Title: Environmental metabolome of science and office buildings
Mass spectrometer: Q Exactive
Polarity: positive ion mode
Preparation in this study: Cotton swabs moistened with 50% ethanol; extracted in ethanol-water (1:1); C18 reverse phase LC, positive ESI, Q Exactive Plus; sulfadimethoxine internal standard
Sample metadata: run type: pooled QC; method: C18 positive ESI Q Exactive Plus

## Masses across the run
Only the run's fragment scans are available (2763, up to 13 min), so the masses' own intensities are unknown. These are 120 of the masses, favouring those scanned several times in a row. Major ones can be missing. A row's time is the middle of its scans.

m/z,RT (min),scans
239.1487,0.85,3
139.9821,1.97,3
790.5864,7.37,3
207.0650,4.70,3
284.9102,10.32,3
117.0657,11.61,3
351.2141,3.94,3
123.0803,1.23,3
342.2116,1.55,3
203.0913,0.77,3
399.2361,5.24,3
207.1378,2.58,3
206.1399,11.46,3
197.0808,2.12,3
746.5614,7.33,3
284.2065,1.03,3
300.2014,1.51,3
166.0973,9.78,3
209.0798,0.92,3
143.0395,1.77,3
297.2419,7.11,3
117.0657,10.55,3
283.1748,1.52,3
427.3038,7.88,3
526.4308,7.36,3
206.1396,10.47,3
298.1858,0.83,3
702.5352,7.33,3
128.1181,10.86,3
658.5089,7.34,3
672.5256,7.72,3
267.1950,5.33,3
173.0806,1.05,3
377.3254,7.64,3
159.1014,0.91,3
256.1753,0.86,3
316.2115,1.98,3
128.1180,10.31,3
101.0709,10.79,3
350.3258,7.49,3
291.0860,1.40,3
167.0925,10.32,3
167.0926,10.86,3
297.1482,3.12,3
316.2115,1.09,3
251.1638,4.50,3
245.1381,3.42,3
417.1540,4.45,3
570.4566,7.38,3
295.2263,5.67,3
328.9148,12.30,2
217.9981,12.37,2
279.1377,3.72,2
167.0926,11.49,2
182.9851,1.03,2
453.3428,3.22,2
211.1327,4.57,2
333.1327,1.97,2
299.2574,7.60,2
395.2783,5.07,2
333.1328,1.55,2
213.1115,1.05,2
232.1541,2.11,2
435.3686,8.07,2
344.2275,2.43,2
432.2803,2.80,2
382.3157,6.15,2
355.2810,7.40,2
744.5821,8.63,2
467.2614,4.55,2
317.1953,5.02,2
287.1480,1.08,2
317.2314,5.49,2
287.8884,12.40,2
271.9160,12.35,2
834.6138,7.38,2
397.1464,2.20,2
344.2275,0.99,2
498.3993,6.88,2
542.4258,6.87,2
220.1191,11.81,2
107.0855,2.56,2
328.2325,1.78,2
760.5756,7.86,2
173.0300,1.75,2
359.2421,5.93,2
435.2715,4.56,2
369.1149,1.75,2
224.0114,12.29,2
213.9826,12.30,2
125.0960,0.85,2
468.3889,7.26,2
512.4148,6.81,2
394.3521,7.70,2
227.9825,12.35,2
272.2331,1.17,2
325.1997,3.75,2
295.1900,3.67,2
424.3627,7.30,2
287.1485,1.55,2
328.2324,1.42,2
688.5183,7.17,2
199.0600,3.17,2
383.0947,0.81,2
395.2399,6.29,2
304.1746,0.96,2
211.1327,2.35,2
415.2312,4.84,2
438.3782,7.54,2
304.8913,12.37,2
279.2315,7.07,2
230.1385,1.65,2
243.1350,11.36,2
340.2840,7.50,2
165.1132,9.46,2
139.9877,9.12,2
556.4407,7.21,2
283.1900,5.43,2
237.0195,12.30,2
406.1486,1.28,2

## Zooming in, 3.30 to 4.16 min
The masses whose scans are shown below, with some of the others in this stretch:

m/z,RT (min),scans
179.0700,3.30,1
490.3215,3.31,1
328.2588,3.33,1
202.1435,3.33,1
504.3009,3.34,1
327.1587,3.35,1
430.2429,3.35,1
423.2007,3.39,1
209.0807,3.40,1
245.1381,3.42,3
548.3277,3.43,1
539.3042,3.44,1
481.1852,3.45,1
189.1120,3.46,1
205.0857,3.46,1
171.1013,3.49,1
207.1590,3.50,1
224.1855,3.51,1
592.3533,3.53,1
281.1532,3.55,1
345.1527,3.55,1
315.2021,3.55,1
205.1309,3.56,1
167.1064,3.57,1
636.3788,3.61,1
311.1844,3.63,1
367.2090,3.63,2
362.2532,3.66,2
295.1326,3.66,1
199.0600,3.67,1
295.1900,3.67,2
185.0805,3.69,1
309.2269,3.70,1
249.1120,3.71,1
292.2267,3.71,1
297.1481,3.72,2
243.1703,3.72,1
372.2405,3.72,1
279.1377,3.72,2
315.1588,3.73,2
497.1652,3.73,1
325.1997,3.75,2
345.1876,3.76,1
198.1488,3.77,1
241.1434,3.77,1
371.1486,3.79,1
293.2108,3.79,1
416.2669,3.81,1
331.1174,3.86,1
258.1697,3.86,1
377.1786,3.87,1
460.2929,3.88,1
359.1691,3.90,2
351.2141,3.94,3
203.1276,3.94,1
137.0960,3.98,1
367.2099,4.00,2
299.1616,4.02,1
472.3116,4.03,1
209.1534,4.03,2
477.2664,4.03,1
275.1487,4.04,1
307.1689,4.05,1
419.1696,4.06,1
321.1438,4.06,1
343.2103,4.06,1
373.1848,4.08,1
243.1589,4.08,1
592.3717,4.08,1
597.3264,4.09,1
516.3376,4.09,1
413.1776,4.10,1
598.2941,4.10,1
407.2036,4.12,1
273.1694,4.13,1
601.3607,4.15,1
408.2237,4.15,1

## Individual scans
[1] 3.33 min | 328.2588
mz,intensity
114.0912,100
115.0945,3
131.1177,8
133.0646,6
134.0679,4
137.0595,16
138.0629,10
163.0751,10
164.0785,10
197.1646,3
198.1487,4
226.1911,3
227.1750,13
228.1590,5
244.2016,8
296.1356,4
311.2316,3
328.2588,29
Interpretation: Likely formula C17H33N3O3 ([M+H]+, ion C17H34N3O3+).
Assigned peaks:
  114.0912 C6H12NO+
  131.1177 C6H15N2O+
  133.0646 C9H9O+
  137.0595 C8H9O2+
  163.0751 C10H11O2+
  227.1750 C12H23N2O2+
  228.1590 C12H22NO3+
  244.2016 C12H26N3O2+
  328.2588 C17H34N3O3+ (precursor)

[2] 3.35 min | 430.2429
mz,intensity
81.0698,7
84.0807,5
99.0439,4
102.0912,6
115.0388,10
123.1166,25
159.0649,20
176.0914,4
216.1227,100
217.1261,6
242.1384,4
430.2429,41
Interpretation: Ion formula C21H36NO8+; adduct and structure open. Class: Carboxylic acids and derivatives.
Assigned peaks:
  81.0698 C6H9+
  84.0807 C5H10N+
  102.0912 C5H12NO+
  115.0388 C5H7O3+
  123.1166 C9H15+
  159.0649 C7H11O4+
  176.0914 C7H14NO4+
  216.1227 C10H18NO4+
  242.1384 C12H20NO4+
  430.2429 C21H36NO8+ (precursor)

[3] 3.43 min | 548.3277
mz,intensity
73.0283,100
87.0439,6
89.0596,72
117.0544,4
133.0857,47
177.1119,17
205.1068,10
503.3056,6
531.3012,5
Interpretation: Likely formula C23H46O13 ([M+NH4]+, ion C23H50NO13+). Class: Carboxylic acids and derivatives.
Ranked candidates for C23H46O13 [M+NH4]+:
  20% O=COCCOCCOCCOCCOCCOCCOCCOCCOCCOCCOCCO (in silico)
  80% none of these
Assigned peaks:
  73.0283 C3H5O2+
  87.0439 C4H7O2+
  89.0596 C4H9O2+
  133.0857 C6H13O3+
  177.1119 C8H17O4+
  205.1068 C9H17O5+
  503.3056 C22H47O12+
  531.3012 C23H47O13+

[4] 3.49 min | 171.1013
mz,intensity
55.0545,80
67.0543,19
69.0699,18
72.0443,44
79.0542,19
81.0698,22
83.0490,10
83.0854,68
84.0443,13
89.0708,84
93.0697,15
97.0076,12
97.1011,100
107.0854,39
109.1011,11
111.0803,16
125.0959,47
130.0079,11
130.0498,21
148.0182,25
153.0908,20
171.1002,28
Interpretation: Ion formula C9H15O3+; adduct and structure open.
Assigned peaks:
  55.0545 C4H7+
  67.0543 C5H7+
  69.0699 C5H9+
  79.0542 C6H7+
  81.0698 C6H9+
  83.0490 C5H7O+
  83.0854 C6H11+
  93.0697 C7H9+
  97.1011 C7H13+
  107.0854 C8H11+
  109.1011 C8H13+
  111.0803 C7H11O+
  125.0959 C8H13O+
  153.0908 C9H13O2+
  171.1002 C9H15O3+ (precursor)

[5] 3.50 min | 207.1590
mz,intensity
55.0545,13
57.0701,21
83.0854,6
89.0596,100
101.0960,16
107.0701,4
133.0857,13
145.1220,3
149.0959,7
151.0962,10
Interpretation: Ion formula C10H23O4+; adduct and structure open. Class: Organooxygen compounds.
Assigned peaks:
  55.0545 C4H7+
  57.0701 C4H9+
  83.0854 C6H11+
  89.0596 C4H9O2+
  101.0960 C6H13O+
  133.0857 C6H13O3+
  151.0962 C6H15O4+

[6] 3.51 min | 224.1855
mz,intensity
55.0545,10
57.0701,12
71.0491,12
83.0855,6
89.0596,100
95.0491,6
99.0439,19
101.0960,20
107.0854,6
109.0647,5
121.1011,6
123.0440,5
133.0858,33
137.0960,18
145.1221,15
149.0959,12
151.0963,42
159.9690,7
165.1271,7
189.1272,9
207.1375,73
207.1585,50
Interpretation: [M+NH4]+ of C10H22O4, probably Triethylene glycol monobutyl ether, CCCCOCCOCCOCCO. Class: Organooxygen compounds.
Ranked candidates for C10H22O4 [M+NH4]+:
  88% Triethylene glycol monobutyl ether, CCCCOCCOCCOCCO
  12% none of these
Assigned peaks:
  55.0545 C4H7+
  57.0701 C4H9+ from *CCCC
  71.0491 C4H7O+
  83.0855 C6H11+
  89.0596 C4H9O2+ from *CCOCCO
  95.0491 C6H7O+
  99.0439 C5H7O2+
  101.0960 C6H13O+ from *CCOCCCC
  107.0854 C8H11+
  109.0647 C7H9O+
  121.1011 C9H13+
  145.1221 C8H17O2+ from *CCOCCOCCCC
  151.0963 C6H15O4+ from *OCCOCCOCCO
  207.1585 C10H23O4+

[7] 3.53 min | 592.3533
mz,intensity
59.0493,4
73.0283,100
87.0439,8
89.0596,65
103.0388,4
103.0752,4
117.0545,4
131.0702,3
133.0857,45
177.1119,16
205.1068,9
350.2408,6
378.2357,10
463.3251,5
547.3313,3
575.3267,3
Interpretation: Likely formula C25H50O14 ([M+NH4]+, ion C25H54NO14+).
Ranked candidates for C25H50O14 [M+NH4]+:
  19% O=COCCOCCOCCOCCOCCOCCOCCOCCOCCOCCOCCOCCO (in silico)
  5% COC(=O)COCCOCCOCCOCCOCCOCCOCCOCCOCCOCCOCCO
  4% O=C(O)CCOCCOCCOCCOCCOCCOCCOCCOCCOCCOCCOCCO
  72% none of these
Assigned peaks:
  73.0283 C3H5O2+
  87.0439 C4H7O2+
  89.0596 C4H9O2+
  103.0388 C4H7O3+
  103.0752 C5H11O2+
  133.0857 C6H13O3+
  177.1119 C8H17O4+
  205.1068 C9H17O5+
  463.3251 C24H47O8+

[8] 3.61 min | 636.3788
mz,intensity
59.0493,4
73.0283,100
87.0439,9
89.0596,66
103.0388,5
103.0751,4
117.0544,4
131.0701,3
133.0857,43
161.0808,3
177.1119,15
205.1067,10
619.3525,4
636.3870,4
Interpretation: Likely formula C27H54O15 ([M+NH4]+, ion C27H58NO15+). Class: Carboxylic acids and derivatives.
Ranked candidates for C27H54O15 [M+NH4]+:
  16% O=C(O)CCOCCOCCOCCOCCOCCOCCOCCOCCOCCOCCOCCOCCO
  11% O=COCCOCCOCCOCCOCCOCCOCCOCCOCCOCCOCCOCCOCCO (in silico)
  7% COC(=O)COCCOCCOCCOCCOCCOCCOCCOCCOCCOCCOCCOCCO
  66% none of these
Assigned peaks:
  59.0493 C3H7O+
  73.0283 C3H5O2+
  87.0439 C4H7O2+
  89.0596 C4H9O2+
  103.0388 C4H7O3+
  103.0751 C5H11O2+
  117.0544 C5H9O3+
  133.0857 C6H13O3+
  177.1119 C8H17O4+
  205.1067 C9H17O5+

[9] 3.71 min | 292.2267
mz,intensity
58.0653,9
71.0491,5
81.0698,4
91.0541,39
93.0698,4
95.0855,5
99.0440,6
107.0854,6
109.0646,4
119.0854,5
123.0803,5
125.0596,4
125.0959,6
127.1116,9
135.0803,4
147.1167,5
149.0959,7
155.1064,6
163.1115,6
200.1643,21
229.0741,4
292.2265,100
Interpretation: Ion formula C18H30NO2+; adduct and structure open.
Assigned peaks:
  58.0653 C3H8N+
  71.0491 C4H7O+
  81.0698 C6H9+
  91.0541 C7H7+
  93.0698 C7H9+
  95.0855 C7H11+
  99.0440 C5H7O2+
  107.0854 C8H11+
  109.0646 C7H9O+
  119.0854 C9H11+
  123.0803 C8H11O+
  125.0596 C7H9O2+
  125.0959 C8H13O+
  127.1116 C8H15O+
  135.0803 C9H11O+
  147.1167 C11H15+
  149.0959 C10H13O+
  155.1064 C9H15O2+
  163.1115 C11H15O+
  200.1643 C11H22NO2+
  292.2265 C18H30NO2+ (precursor)

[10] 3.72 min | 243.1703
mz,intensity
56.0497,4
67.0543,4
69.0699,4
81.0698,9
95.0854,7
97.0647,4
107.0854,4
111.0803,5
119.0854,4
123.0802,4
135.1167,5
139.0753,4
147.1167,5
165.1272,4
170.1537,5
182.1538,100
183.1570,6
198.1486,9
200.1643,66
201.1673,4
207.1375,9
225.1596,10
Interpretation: Likely formula C12H22N2O3 ([M+H]+, ion C12H23N2O3+).
Assigned peaks:
  69.0699 C5H9+
  81.0698 C6H9+
  95.0854 C7H11+
  97.0647 C6H9O+
  111.0803 C7H11O+
  119.0854 C9H11+
  135.1167 C10H15+
  139.0753 C8H11O2+
  147.1167 C11H15+
  165.1272 C11H17O+
  170.1537 C10H20NO+
  182.1538 C11H20NO+
  198.1486 C11H20NO2+
  200.1643 C11H22NO2+
  225.1596 C12H21N2O2+

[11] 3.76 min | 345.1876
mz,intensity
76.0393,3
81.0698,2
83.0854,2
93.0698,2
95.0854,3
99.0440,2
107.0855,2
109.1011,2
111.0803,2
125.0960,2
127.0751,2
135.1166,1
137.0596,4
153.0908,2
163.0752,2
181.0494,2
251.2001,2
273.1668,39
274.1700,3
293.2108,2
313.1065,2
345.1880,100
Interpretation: Likely formula C15H30O7 ([M+Na]+, ion C15H30NaO7+). This scan alone may not settle the call.
Ranked candidates for C15H30O7 [M+Na]+:
  36% CCCCOCCOCCOCCOCCOCCC(=O)O
  4% CC(O)COC(C)COC(C)COC(C)COCCC(=O)O
  60% none of these
Assigned peaks:
  81.0698 C6H9+
  83.0854 C6H11+
  93.0698 C7H9+
  95.0854 C7H11+
  99.0440 C5H7O2+
  107.0855 C8H11+
  109.1011 C8H13+
  125.0960 C8H13O+
  127.0751 C7H11O2+
  137.0596 C8H9O2+
  153.0908 C9H13O2+
  163.0752 C10H11O2+
  273.1668 C12H26NaO5+
  345.1880 C15H30NaO7+ (precursor)

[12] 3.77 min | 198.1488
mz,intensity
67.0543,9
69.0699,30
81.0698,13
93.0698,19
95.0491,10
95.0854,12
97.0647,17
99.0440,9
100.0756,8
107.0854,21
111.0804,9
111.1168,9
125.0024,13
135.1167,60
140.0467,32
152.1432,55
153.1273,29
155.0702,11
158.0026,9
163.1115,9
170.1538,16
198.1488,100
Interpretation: Ion formula C11H20NO2+; adduct and structure open.
Assigned peaks:
  67.0543 C5H7+
  69.0699 C5H9+
  81.0698 C6H9+
  93.0698 C7H9+
  95.0491 C6H7O+
  95.0854 C7H11+
  97.0647 C6H9O+
  99.0440 C5H7O2+
  100.0756 C5H10NO+
  107.0854 C8H11+
  111.0804 C7H11O+
  111.1168 C8H15+
  135.1167 C10H15+
  152.1432 C10H18N+
  153.1273 C10H17O+
  163.1115 C11H15O+
  170.1538 C10H20NO+
  198.1488 C11H20NO2+ (precursor)

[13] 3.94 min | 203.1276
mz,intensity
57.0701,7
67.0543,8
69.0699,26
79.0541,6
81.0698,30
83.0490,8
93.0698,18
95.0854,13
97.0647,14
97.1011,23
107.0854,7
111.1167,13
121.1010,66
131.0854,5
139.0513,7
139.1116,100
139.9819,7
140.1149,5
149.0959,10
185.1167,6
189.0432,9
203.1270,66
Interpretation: C10H18O4, [M+H]+: Sebacic acid or an isomer (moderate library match). O=C(O)CCCCCCCCC(=O)O Lipid shorthand: FA 10:1;O2.
Assigned peaks:
  67.0543 C5H7+
  69.0699 C5H9+
  79.0541 C6H7+
  81.0698 C6H9+
  83.0490 C5H7O+
  93.0698 C7H9+
  95.0854 C7H11+
  97.0647 C6H9O+
  97.1011 C7H13+
  107.0854 C8H11+
  111.1167 C8H15+
  121.1010 C9H13+
  131.0854 C10H11+
  139.1116 C9H15O+
  149.0959 C10H13O+
  203.1270 C10H19O4+ (precursor)

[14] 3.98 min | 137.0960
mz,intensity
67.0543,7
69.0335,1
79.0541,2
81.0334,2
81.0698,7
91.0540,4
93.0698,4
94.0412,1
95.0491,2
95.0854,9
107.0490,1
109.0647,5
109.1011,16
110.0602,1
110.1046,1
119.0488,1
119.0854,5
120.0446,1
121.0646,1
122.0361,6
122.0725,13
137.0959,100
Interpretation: Ion formula C9H13O+; adduct and structure open.
Assigned peaks:
  67.0543 C5H7+
  69.0335 C4H5O+
  79.0541 C6H7+
  81.0334 C5H5O+
  81.0698 C6H9+
  91.0540 C7H7+
  93.0698 C7H9+
  95.0491 C6H7O+
  95.0854 C7H11+
  107.0490 C7H7O+
  109.0647 C7H9O+
  109.1011 C8H13+
  119.0854 C9H11+
  121.0646 C8H9O+
  122.0725 C8H10O+•
  137.0959 C9H13O+ (precursor)

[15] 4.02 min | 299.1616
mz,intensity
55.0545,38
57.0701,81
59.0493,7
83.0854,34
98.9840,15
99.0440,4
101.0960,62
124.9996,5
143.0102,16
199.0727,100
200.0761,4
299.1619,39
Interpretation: [M+H]+, C12H27O6P, CCCCOCCOP(=O)(O)OCCOCCCC, Bis(2-butoxyethyl) hydrogen phosphate [level 2].
Assigned peaks:
  55.0545 C4H7+
  57.0701 C4H9+ from *CCCC
  59.0493 C3H7O+
  83.0854 C6H11+
  98.9840 H4O4P+
  101.0960 C6H13O+ from *CCOCCCC
  143.0102 C2H8O5P+
  199.0727 C6H16O5P+ from *OP(=O)(O)OCCOCCCC
  299.1619 C12H28O6P+ (precursor)

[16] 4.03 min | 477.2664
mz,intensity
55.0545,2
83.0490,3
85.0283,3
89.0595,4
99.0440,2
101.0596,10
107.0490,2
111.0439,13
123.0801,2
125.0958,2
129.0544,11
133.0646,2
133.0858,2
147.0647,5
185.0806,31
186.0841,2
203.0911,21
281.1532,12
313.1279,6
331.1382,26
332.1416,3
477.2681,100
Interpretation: Likely formula C21H42O10 ([M+Na]+, ion C21H42NaO10+). This ion alone may not settle the call.
Assigned peaks:
  55.0545 C4H7+
  83.0490 C5H7O+
  85.0283 C4H5O2+
  89.0595 C4H9O2+
  99.0440 C5H7O2+
  101.0596 C5H9O2+
  107.0490 C7H7O+
  111.0439 C6H7O2+
  123.0801 C8H11O+
  125.0958 C8H13O+
  129.0544 C6H9O3+
  133.0646 C9H9O+
  133.0858 C6H13O3+
  147.0647 C6H11O4+
  185.0806 C9H13O4+
  203.0911 C9H15O5+
  477.2681 C21H42NaO10+ (precursor)

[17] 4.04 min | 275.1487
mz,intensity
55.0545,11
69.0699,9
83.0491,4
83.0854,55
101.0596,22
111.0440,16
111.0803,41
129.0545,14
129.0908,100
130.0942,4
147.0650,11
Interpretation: Likely formula C13H22O6 ([M+H]+, ion C13H23O6+).
Assigned peaks:
  55.0545 C4H7+
  69.0699 C5H9+
  83.0854 C6H11+
  101.0596 C5H9O2+
  111.0440 C6H7O2+
  111.0803 C7H11O+
  129.0545 C6H9O3+
  129.0908 C7H13O2+
  147.0650 C6H11O4+

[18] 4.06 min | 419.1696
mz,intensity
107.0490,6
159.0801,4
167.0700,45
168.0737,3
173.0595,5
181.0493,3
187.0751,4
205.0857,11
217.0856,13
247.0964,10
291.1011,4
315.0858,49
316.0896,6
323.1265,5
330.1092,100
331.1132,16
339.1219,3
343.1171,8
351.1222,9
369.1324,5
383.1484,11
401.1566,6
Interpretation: Likely syringaresinol, COc1cc(C2OCC3C(c4cc(OC)c(O)c(OC)c4)OCC23)cc(OC)c1O or a close isomer (C22H26O8, [M+H]+).
Ranked candidates for C22H26O8 [M+H]+:
  34% syringaresinol, COc1cc(C2OCC3C(c4cc(OC)c(O)c(OC)c4)OCC23)cc(OC)c1O
  66% none of these
Assigned peaks:
  107.0490 C7H7O+
  159.0801 C11H11O+
  167.0700 C9H11O3+
  173.0595 C11H9O2+
  187.0751 C12H11O2+
  205.0857 C12H13O3+
  217.0856 C13H13O3+
  247.0964 C14H15O4+
  291.1011 C19H15O3+
  315.0858 C17H15O6+
  323.1265 C20H19O4+
  330.1092 C18H18O6+•
  343.1171 C19H19O6+
  351.1222 C21H19O5+
  369.1324 C21H21O6+
  383.1484 C22H23O6+

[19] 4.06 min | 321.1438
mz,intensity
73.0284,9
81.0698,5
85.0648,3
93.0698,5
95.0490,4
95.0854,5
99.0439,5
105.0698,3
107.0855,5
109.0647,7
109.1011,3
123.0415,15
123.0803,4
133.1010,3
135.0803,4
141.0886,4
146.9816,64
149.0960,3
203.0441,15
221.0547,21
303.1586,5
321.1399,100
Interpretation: Comes out with scan 15, and together they fit one molecule, C12H27O6P, as [M+H]+ there and [M+Na]+ here. Going by this scan only: Small ions: 149.0960 C10H13O+, 135.0803 C9H11O+, 133.1010 C10H13+, 123.0803 C8H11O+, 109.1011 C8H13+, 109.0647 C7H9O+, 107.0855 C8H11+, 105.0698 C8H9+, 99.0439 C5H7O2+, 95.0854 C7H11+, 95.0490 C6H7O+, 93.0698 C7H9+, 85.0648 C5H9O+, 81.0698 C6H9+, 73.0284 C3H5O2+. No formula scored well. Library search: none.

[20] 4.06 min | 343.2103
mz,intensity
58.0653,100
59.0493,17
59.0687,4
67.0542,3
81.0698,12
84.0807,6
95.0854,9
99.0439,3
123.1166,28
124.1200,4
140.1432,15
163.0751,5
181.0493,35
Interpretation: Ion formula probably C18H31O6+. This scan alone may not settle the call.

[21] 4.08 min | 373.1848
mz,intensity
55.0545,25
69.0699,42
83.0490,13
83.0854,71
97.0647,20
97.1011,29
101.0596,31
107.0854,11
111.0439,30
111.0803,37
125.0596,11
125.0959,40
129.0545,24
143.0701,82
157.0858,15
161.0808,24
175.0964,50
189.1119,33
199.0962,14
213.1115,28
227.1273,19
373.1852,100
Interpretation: Ion formula probably C18H29O8+. This scan alone may not settle the call.
Assigned peaks:
  55.0545 C4H7+
  69.0699 C5H9+
  83.0490 C5H7O+
  83.0854 C6H11+
  97.0647 C6H9O+
  97.1011 C7H13+
  101.0596 C5H9O2+
  107.0854 C8H11+
  111.0439 C6H7O2+
  111.0803 C7H11O+
  125.0596 C7H9O2+
  125.0959 C8H13O+
  129.0545 C6H9O3+
  143.0701 C7H11O3+
  157.0858 C8H13O3+
  161.0808 C7H13O4+
  175.0964 C8H15O4+
  189.1119 C9H17O4+
  199.0962 C10H15O4+
  213.1115 C11H17O4+
  227.1273 C12H19O4+
  373.1852 C18H29O8+ (precursor)

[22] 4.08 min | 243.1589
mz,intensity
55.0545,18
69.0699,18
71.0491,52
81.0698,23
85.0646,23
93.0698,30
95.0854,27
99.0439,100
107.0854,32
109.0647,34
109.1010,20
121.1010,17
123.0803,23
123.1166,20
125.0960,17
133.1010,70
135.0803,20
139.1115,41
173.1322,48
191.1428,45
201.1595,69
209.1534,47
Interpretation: Likely formula C13H22O4 ([M+H]+, ion C13H23O4+).
Assigned peaks:
  55.0545 C4H7+
  69.0699 C5H9+
  71.0491 C4H7O+
  81.0698 C6H9+
  85.0646 C5H9O+
  93.0698 C7H9+
  95.0854 C7H11+
  99.0439 C5H7O2+
  107.0854 C8H11+
  109.0647 C7H9O+
  109.1010 C8H13+
  121.1010 C9H13+
  123.0803 C8H11O+
  123.1166 C9H15+
  125.0960 C8H13O+
  133.1010 C10H13+
  139.1115 C9H15O+

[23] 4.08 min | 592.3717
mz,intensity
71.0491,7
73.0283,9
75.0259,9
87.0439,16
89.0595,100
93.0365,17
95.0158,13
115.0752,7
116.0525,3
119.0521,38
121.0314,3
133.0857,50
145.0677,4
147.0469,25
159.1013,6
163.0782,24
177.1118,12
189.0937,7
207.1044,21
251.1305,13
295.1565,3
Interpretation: Small ions: 159.1013 C8H15O3+, 133.0857 C6H13O3+, 115.0752 C6H11O2+, 89.0595 C4H9O2+, 87.0439 C4H7O2+, 73.0283 C3H5O2+, 71.0491 C4H7O+. No formula scored well. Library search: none.

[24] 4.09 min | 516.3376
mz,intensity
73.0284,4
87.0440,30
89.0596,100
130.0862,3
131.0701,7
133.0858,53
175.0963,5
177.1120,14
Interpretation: Ion formula probably C23H50NO11+.
Ranked candidates for C23H46O11 [M+NH4]+:
  15% C=CCOCCOCCOCCOCCOCCOCCOCCOCCOCCOCCO
  7% C=C(C)OCCOCCOCCOCCOCCOCCOCCOCCOCCOCCO (in silico)
  78% none of these
Assigned peaks:
  87.0440 C4H7O2+
  89.0596 C4H9O2+
  131.0701 C6H11O3+
  133.0858 C6H13O3+
  175.0963 C8H15O4+
  177.1120 C8H17O4+

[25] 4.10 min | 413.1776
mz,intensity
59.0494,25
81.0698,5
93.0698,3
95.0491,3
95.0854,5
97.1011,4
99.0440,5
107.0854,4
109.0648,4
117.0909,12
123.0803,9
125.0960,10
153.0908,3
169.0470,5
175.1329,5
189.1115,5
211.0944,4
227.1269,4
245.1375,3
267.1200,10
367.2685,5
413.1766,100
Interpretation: Likely formula C18H30O9 ([M+Na]+, ion C18H30NaO9+).
Assigned peaks:
  59.0494 C3H7O+
  81.0698 C6H9+
  93.0698 C7H9+
  95.0491 C6H7O+
  95.0854 C7H11+
  97.1011 C7H13+
  99.0440 C5H7O2+
  107.0854 C8H11+
  109.0648 C7H9O+
  117.0909 C6H13O2+
  123.0803 C8H11O+
  125.0960 C8H13O+
  153.0908 C9H13O2+
  169.0470 C6H10NaO4+
  175.1329 C9H19O3+
  189.1115 C9H17O4+
  211.0944 C9H16NaO4+
  227.1269 C12H19O4+
  245.1375 C12H21O5+
  267.1200 C12H20NaO5+
  413.1766 C18H30NaO9+ (precursor)

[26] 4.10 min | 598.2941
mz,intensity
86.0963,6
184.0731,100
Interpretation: Small ions: 86.0963 C5H12N+. Tentative formulas, best first: C26H45N3NaO11+ 0.15. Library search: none.

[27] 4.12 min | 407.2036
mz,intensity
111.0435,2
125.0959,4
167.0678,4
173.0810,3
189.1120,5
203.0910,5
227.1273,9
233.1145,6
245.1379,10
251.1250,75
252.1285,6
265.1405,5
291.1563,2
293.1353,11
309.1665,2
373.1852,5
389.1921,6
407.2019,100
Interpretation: Likely formula C20H32O7 ([M+Na]+, ion C20H32NaO7+).
Assigned peaks:
  125.0959 C8H13O+
  167.0678 C7H12NaO3+
  189.1120 C9H17O4+
  203.0910 C9H15O5+
  227.1273 C12H19O4+
  233.1145 C12H18NaO3+
  245.1379 C12H21O5+
  251.1250 C12H20NaO4+
  265.1405 C13H22NaO4+
  293.1353 C14H22NaO5+
  389.1921 C20H30NaO6+
  407.2019 C20H32NaO7+ (precursor)

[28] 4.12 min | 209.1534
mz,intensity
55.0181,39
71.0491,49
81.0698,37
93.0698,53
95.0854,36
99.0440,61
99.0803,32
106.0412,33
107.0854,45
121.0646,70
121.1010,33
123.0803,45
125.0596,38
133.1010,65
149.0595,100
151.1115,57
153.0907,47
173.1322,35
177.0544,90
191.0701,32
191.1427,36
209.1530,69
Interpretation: Likely formula C13H20O2 ([M+H]+, ion C13H21O2+).
Assigned peaks:
  55.0181 C3H3O+
  71.0491 C4H7O+
  81.0698 C6H9+
  93.0698 C7H9+
  95.0854 C7H11+
  99.0440 C5H7O2+
  99.0803 C6H11O+
  106.0412 C7H6O+•
  107.0854 C8H11+
  121.0646 C8H9O+
  121.1010 C9H13+
  123.0803 C8H11O+
  125.0596 C7H9O2+
  133.1010 C10H13+
  151.1115 C10H15O+
  153.0907 C9H13O2+
  173.1322 C13H17+
  191.1427 C13H19O+
  209.1530 C13H21O2+ (precursor)

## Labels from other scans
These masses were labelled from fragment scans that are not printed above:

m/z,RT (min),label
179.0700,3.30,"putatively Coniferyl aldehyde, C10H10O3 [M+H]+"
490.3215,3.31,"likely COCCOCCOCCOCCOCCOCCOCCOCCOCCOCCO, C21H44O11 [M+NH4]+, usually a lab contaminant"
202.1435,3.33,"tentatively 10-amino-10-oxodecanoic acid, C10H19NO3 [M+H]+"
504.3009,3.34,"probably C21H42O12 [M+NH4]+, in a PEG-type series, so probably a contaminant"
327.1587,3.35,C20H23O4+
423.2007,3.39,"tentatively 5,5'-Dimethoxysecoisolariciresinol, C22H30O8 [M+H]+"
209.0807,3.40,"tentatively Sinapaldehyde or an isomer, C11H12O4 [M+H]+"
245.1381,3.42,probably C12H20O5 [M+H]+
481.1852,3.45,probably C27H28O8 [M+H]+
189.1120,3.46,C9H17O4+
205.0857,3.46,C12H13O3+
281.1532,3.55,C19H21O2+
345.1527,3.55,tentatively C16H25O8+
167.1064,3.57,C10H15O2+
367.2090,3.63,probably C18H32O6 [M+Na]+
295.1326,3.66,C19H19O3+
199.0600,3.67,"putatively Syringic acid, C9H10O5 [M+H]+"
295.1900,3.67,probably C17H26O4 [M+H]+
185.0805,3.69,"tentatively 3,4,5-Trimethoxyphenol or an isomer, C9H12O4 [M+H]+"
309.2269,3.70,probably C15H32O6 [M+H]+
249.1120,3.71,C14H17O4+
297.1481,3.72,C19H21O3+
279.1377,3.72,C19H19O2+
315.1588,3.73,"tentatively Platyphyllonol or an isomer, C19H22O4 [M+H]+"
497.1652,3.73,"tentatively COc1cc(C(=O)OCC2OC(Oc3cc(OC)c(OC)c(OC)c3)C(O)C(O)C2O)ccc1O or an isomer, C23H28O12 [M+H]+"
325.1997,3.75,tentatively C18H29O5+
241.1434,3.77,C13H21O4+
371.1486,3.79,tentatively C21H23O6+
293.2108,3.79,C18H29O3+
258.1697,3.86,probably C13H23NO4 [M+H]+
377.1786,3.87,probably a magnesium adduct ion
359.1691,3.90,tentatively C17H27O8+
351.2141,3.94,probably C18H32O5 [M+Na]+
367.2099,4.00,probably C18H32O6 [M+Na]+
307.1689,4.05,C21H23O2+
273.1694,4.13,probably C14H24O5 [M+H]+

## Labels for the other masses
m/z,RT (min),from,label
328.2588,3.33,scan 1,probably C17H33N3O3 [M+H]+
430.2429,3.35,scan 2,C21H36NO8+
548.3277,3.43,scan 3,"probably C23H46O13 [M+NH4]+, in a PEG-type series, so probably a contaminant"
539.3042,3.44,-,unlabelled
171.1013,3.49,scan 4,C9H15O3+
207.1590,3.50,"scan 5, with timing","probably [M+H]+ of the molecule that gives 224.1855 (likely Triethylene glycol monobutyl ether), usually a lab contaminant"
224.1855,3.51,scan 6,"likely Triethylene glycol monobutyl ether, C10H22O4 [M+NH4]+, usually a lab contaminant"
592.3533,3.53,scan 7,probably C25H50O14 [M+NH4]+
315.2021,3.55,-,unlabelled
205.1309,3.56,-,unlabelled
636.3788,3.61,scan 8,probably C27H54O15 [M+NH4]+
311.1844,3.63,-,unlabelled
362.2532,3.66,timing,probably [M+NH4]+ of the molecule that gives 367.2090 (C18H32O6)
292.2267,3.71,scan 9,C18H30NO2+
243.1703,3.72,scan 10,probably C12H22N2O3 [M+H]+
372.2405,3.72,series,"probably a PEG-type polymer or detergent, one of a series 44.026 Da apart in neutral mass"
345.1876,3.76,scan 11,probably C15H30O7 [M+Na]+
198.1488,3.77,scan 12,C11H20NO2+
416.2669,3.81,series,"probably a PEG-type polymer or detergent, one of a series 44.026 Da apart in neutral mass"
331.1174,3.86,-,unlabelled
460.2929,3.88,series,"probably a PEG-type polymer or detergent, one of a series 44.026 Da apart in neutral mass"
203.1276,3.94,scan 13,"tentatively Sebacic acid or an isomer, C10H18O4 [M+H]+"
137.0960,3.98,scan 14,C9H13O+
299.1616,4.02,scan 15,"putatively Bis(2-butoxyethyl) hydrogen phosphate, C12H27O6P [M+H]+, usually a lab contaminant"
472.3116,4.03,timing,probably [M+NH4]+ of the molecule that gives 477.2664 (C21H42O10)
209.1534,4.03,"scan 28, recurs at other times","probably C13H20O2 [M+H]+ (perhaps background, or a peak's tail)"
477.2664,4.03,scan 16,probably C21H42O10 [M+Na]+
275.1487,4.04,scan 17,probably C13H22O6 [M+H]+
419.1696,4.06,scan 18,"likely syringaresinol or an isomer, C22H26O8 [M+H]+"
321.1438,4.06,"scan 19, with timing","probably [M+Na]+ of the molecule that gives 299.1616 (putatively Bis(2-butoxyethyl) hydrogen phosphate), usually a lab contaminant"
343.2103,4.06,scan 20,tentatively C18H31O6+
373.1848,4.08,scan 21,tentatively C18H29O8+
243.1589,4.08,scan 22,probably C13H22O4 [M+H]+
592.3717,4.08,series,"probably a PEG-type polymer or detergent, one of a series 44.026 Da apart in neutral mass"
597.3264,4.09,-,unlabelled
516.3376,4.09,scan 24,"tentatively C23H50NO11+, in a PEG-type series, so probably a contaminant"
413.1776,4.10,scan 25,probably C18H30O9 [M+Na]+
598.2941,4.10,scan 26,unlabelled
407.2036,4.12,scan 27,probably C20H32O7 [M+Na]+
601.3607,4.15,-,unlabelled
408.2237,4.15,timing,probably [M+NH4]+ of the molecule that gives 413.1776 (C18H30O9)

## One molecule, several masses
- At 3.51 min, 2 masses probably come from one molecule, likely Triethylene glycol monobutyl ether (C10H22O4), usually a lab contaminant: 224.1855 [M+NH4]+ and 207.1590 [M+H]+.
- At 3.63 min, 2 masses probably come from one molecule, C18H32O6: 367.2090 [M+Na]+ and 362.2532 [M+NH4]+.
- At 4.02 min, 2 masses probably come from one molecule, putatively Bis(2-butoxyethyl) hydrogen phosphate (C12H27O6P), usually a lab contaminant: 299.1616 [M+H]+ and 321.1438 [M+Na]+.
- At 4.03 min, 2 masses probably come from one molecule, C21H42O10: 477.2664 [M+Na]+ and 472.3116 [M+NH4]+.
- At 4.10 min, 2 masses probably come from one molecule, C18H30O9: 413.1776 [M+Na]+ and 408.2237 [M+NH4]+.